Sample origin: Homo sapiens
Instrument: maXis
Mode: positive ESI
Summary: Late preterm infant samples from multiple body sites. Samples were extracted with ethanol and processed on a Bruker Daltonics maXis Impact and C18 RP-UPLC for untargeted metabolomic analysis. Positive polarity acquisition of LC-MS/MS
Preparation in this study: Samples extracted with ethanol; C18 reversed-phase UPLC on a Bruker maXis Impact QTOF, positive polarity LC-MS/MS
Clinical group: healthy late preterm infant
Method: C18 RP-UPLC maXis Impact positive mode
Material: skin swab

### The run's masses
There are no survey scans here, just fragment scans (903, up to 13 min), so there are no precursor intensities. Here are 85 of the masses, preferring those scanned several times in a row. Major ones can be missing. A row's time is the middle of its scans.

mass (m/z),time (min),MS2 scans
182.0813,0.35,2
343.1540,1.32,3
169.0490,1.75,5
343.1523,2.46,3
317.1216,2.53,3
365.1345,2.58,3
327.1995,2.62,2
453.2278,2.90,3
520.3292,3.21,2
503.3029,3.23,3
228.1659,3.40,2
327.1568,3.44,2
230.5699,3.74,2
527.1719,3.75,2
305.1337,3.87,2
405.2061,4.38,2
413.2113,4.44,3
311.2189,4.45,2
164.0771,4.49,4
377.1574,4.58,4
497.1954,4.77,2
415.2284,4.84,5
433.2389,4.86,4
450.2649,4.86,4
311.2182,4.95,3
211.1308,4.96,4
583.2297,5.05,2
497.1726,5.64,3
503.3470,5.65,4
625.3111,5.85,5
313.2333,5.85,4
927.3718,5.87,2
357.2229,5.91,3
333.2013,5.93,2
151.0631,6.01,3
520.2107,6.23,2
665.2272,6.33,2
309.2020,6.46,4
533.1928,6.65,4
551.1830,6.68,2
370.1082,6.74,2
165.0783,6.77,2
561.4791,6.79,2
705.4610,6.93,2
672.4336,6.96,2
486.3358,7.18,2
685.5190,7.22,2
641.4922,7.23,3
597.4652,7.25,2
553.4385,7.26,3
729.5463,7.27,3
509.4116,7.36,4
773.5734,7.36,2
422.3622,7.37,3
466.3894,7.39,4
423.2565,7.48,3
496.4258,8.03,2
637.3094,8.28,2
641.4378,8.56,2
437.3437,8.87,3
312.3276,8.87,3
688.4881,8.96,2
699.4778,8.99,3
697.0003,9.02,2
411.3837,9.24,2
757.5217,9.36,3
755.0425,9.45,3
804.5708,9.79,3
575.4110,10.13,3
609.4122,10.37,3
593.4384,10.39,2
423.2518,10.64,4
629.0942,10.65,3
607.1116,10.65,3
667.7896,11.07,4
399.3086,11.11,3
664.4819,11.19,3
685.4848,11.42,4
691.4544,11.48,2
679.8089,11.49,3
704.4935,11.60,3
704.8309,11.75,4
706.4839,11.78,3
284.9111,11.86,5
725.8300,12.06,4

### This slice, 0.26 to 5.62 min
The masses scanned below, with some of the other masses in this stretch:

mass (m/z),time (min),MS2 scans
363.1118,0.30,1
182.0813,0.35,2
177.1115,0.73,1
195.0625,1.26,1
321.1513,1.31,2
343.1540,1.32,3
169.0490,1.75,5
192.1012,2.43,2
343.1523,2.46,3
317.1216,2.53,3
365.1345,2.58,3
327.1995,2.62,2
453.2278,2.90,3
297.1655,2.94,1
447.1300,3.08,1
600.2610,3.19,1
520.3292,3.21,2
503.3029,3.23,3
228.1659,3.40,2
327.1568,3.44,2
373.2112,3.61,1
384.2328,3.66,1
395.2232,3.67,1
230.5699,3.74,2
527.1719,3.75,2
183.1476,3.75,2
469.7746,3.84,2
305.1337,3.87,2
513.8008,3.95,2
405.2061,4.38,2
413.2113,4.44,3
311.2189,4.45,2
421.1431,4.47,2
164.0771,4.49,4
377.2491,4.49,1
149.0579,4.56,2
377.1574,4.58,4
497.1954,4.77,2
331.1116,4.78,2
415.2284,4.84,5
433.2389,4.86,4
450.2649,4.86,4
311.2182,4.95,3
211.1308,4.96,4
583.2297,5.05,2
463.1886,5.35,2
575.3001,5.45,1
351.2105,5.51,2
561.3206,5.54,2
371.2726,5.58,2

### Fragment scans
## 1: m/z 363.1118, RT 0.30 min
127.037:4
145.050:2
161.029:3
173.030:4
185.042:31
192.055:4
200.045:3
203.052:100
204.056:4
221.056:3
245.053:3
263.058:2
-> Formula candidates: C16H19N4O4S+ 0.21.

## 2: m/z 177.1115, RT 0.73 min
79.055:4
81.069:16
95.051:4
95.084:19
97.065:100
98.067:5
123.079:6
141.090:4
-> C8H17O4+; most likely C8H16O4 as [M+H]+. No structure assigned.
Candidates for C8H16O4 [M+H]+, with the chance of each:
  CC(O)C1(O)CCC(O)OC1C (in silico), p=0.14
  2,4,6-trimethyloxane-3,4,5-triol, CC1OC(C)C(O)C(C)(O)C1O, p=0.10
  other, p=0.76
Peak assignments:
  141.090: C8H13O2+ (loss of 2 H2O)
  123.079: C8H11O+ (loss of 3 H2O)
  97.065: C6H9O+
  95.084: C7H11+
  81.069: C6H9+
  79.055: C6H7+

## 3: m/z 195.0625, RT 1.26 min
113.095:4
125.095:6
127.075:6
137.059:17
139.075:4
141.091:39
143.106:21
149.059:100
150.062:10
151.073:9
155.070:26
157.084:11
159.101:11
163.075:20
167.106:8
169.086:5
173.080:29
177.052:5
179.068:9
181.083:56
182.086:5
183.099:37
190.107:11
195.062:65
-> Ion formula probably C8H12NaO4+. Another ion of the same compound would help confirm this. Much of the strong signal is not assigned to this ion.

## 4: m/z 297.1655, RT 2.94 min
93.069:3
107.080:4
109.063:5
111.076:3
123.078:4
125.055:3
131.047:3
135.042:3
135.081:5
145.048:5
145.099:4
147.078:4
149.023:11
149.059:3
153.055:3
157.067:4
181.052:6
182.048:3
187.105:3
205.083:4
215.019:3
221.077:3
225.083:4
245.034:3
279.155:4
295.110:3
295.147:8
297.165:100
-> Neutral losses: H2O to 279.155. Fragments with one fitting formula: 107.080 C3H11N2O2+.

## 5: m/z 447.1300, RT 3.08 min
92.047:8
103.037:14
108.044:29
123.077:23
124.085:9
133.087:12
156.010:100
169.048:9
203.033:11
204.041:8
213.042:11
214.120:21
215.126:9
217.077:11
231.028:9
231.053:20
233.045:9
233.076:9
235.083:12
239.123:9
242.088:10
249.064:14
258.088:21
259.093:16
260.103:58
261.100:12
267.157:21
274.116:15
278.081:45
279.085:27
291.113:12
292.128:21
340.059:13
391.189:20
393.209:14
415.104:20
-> Neutral losses: CH4O to 415.104. Fragments with one fitting formula: 103.037 C4H7O3+.

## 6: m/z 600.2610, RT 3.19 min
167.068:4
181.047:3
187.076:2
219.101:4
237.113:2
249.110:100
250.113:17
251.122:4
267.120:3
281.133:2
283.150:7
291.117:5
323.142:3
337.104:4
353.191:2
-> [M+NH4]+ of C28H38O13. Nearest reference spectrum Lyoniresinol 9'-glucoside, COc1cc(C2c3c(cc(OC)c(O)c3OC)CC(CO)C2COC2OC(CO)C(O)C(O)C2O)cc(OC)c1O; the fit is partial, so an isomer is as likely. The spectrum does not separate it from COc1cc(C2c3cc(OC)c(OC4OC(CO)C(O)C(O)C4O)c(OC)c3CC(CO)C2CO)cc(OC)c1O.
Peak assignments:
  267.120: C14H19O5+
  249.110: C14H17O4+
  237.113: C13H17O4+
  219.101: C13H15O3+
  187.076: C12H11O2+
  167.068: C9H11O3+

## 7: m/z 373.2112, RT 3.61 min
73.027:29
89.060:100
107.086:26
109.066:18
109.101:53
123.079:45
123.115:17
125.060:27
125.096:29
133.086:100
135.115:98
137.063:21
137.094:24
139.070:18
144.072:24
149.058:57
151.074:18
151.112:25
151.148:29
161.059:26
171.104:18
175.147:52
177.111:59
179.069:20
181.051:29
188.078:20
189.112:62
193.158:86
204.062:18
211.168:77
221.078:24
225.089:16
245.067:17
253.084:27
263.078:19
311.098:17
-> Fragments with one fitting formula: 109.066 C7H9O+, 107.086 C8H11+, 89.060 C4H9O2+, 73.027 C3H5O2+. Often a marker: 89.060 (polyethylene glycol unit); isomers are possible.

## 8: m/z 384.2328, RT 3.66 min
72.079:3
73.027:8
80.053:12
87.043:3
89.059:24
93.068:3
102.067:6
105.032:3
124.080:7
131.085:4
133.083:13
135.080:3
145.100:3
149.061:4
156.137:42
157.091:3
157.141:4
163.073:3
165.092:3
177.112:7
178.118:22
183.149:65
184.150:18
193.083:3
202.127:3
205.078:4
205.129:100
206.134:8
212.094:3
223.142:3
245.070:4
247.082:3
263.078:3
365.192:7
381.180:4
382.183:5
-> Fragments with one fitting formula: 89.059 C4H9O2+, 73.027 C3H5O2+. Often a marker: 89.059 (polyethylene glycol unit); isomers are possible.

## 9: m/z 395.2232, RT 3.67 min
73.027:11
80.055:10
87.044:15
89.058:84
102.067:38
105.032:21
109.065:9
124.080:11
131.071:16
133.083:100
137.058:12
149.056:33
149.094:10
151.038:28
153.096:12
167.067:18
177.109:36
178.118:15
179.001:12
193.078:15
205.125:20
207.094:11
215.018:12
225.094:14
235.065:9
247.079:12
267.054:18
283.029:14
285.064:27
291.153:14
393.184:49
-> Fragments with one fitting formula: 89.058 C4H9O2+, 87.044 C4H7O2+, 73.027 C3H5O2+. Often a marker: 89.058 (polyethylene glycol unit); isomers are possible.

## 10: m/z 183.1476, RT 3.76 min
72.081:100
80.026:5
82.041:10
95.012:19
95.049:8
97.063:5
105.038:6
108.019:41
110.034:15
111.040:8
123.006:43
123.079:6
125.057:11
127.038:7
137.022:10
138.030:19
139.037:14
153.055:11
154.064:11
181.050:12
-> Ion formula C10H19N2O+; adduct and structure open. This scan alone may not settle the call. Much of the strong signal is not assigned to this ion.

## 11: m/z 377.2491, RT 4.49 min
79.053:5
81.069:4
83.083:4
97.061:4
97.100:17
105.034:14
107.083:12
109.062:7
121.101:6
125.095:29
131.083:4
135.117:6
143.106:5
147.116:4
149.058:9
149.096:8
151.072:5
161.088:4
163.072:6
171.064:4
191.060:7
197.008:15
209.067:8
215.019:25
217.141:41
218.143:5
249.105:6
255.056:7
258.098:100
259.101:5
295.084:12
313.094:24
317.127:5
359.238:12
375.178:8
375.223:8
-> Ion formula probably C19H37O7+. This scan alone may not settle the call. Much of the strong signal is not assigned to this ion.

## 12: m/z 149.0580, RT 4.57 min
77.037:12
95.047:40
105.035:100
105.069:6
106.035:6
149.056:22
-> Ion formula C9H9O2+; adduct and structure open. This scan alone may not settle the call.
Candidates, with the chance of each:
  2-Hydroxyethyl benzoate, O=C(OCCO)c1ccccc1 as [M+H-H2O]+, p=0.22
  Vinyl benzoate, C=COC(=O)c1ccccc1 as [M+H]+, p=0.15
  other, p=0.63
Peak assignments:
  105.069: C8H9+ (loss of CO2)
  105.035: C7H5O+ (loss of C2H4O)
  95.047: C6H7O+ (loss of C3H2O)
  77.037: C6H5+ (loss of C3H4O2)

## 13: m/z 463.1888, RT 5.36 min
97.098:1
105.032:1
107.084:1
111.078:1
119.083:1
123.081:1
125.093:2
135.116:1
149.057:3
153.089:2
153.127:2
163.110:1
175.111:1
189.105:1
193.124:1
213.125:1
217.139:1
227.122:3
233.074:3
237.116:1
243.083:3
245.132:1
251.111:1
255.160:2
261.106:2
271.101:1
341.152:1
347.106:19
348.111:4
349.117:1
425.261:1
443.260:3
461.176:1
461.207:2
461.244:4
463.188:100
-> Ion formula probably C22H32NaO9+. This scan alone may not settle the call.
Peak assignments:
  463.188: C22H32NaO9+ (precursor)
  347.106: C16H20NaO7+
  271.101: C9H19O9+
  261.106: C13H18NaO4+
  255.160: C14H23O4+
  251.111: C10H19O7+
  227.122: C10H20NaO4+
  175.111: C12H15O+
  153.127: C10H17O+
  149.057: C7H10NaO2+
  125.093: C6H14NaO+
  123.081: C8H11O+
  111.078: C5H12NaO+

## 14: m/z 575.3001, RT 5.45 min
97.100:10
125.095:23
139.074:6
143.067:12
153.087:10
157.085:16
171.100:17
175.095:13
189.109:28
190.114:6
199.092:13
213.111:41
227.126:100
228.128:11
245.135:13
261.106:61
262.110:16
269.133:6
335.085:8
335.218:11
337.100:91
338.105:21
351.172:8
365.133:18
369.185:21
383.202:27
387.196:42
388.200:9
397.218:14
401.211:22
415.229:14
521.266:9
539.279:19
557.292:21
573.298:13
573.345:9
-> Ion formula probably C28H47O12+.
Peak assignments:
  557.292: C28H45O11+ (loss of H2O)
  539.279: C28H43O10+ (loss of 2 H2O)
  521.266: C28H41O9+ (loss of 3 H2O)
  415.229: C21H35O8+
  401.211: C20H33O8+
  397.218: C21H33O7+
  387.196: C19H31O8+
  383.202: C20H31O7+
  369.185: C19H29O7+
  335.218: C20H31O4+
  269.133: C21H17+
  245.135: C12H21O5+
  227.126: C12H19O4+
  213.111: C11H17O4+
  189.109: C9H17O4+
  175.095: C8H15O4+
  171.100: C9H15O3+
  157.085: C8H13O3+
  139.074: C8H11O2+
  125.095: C8H13O+
  97.100: C7H13+

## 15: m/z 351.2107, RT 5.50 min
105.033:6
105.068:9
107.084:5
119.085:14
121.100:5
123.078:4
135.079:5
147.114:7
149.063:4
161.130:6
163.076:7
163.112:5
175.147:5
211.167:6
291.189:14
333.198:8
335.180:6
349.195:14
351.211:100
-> Ion formula probably C18H32NaO5+. This scan alone may not settle the call.
Peak assignments:
  351.211: C18H32NaO5+ (precursor)
  335.180: C17H28NaO5+ (loss of CH4)
  291.189: C16H28NaO3+ (loss of C2H4O2)
  163.112: C11H15O+
  163.076: C10H11O2+
  119.085: C9H11+

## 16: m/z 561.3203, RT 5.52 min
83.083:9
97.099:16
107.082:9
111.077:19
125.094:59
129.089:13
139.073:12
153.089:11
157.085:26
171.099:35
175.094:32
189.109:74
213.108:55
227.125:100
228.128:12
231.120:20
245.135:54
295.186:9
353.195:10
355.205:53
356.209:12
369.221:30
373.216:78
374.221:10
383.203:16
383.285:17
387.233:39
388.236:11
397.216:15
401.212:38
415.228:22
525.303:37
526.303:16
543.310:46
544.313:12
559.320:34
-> Ion formula probably C28H49O11+.
Peak assignments:
  543.310: C28H47O10+ (loss of H2O)
  525.303: C28H45O9+ (loss of 2 H2O)
  415.228: C21H35O8+
  401.212: C20H33O8+
  397.216: C21H33O7+
  387.233: C20H35O7+
  383.203: C20H31O7+
  373.216: C19H33O7+
  353.195: C19H29O6+
  295.186: C17H27O4+
  245.135: C12H21O5+
  231.120: C11H19O5+
  227.125: C12H19O4+
  189.109: C9H17O4+
  175.094: C8H15O4+
  171.099: C9H15O3+
  157.085: C8H13O3+
  153.089: C9H13O2+
  139.073: C8H11O2+
  129.089: C7H13O2+
  125.094: C8H13O+
  97.099: C7H13+

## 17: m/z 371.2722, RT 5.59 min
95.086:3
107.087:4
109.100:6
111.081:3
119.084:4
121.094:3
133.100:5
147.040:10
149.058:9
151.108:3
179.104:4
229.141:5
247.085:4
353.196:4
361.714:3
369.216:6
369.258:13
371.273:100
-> Fragments with one fitting formula: 107.087 C8H11+, 95.086 C7H11+.

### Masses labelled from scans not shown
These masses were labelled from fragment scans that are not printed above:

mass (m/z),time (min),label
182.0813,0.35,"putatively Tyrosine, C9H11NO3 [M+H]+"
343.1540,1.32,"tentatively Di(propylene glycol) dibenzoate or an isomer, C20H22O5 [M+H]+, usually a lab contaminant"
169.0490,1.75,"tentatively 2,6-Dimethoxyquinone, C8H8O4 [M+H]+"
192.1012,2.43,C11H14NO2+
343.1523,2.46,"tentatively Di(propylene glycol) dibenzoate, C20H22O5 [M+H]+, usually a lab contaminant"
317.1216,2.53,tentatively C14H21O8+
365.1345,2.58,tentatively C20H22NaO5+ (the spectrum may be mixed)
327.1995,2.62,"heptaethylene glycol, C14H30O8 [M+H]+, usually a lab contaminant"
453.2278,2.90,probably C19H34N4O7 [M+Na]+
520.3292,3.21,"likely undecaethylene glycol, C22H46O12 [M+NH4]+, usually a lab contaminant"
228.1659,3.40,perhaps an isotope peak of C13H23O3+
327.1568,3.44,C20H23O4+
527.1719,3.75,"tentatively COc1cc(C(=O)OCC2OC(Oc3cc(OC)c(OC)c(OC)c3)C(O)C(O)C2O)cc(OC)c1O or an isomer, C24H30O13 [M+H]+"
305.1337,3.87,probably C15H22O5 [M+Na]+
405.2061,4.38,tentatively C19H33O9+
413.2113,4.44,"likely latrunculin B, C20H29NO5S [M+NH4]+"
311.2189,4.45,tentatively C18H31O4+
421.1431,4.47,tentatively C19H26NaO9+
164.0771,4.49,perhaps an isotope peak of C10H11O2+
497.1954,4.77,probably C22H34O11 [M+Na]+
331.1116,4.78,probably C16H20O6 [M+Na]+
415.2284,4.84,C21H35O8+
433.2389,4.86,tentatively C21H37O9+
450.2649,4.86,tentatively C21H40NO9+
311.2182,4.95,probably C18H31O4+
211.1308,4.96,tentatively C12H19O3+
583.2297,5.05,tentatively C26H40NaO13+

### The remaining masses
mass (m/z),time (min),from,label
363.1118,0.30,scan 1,unassigned
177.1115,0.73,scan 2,probably C8H16O4 [M+H]+
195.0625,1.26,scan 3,tentatively C8H12NaO4+ (the spectrum may be mixed)
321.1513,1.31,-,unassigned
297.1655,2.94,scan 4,unassigned
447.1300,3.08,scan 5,unassigned
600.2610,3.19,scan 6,"tentatively Lyoniresinol 9'-glucoside or an isomer, C28H38O13 [M+NH4]+"
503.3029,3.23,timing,"probably [M+H]+ of the molecule that gives 520.3292 (likely undecaethylene glycol), usually a lab contaminant"
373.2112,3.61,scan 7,unassigned
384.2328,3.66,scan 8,unassigned
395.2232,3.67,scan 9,unassigned
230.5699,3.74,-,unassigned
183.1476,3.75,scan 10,probably C10H19N2O+ (the spectrum may be mixed)
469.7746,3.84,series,"likely a PEG-type polymer or detergent, in a series 44.026 Da apart in neutral mass"
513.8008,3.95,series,"likely a PEG-type polymer or detergent, in a series 44.026 Da apart in neutral mass"
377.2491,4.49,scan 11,tentatively C19H37O7+ (the spectrum may be mixed)
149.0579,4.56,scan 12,probably C9H9O2+
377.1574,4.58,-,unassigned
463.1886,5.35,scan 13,tentatively C22H32NaO9+
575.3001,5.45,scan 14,tentatively C28H47O12+
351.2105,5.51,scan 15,tentatively C18H32NaO5+
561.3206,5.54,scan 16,tentatively C28H49O11+
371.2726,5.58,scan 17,unassigned

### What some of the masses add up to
- At 3.21 min, 2 masses probably come from one molecule, likely undecaethylene glycol (C22H46O12), usually a lab contaminant: 520.3292 [M+NH4]+ and 503.3029 [M+H]+.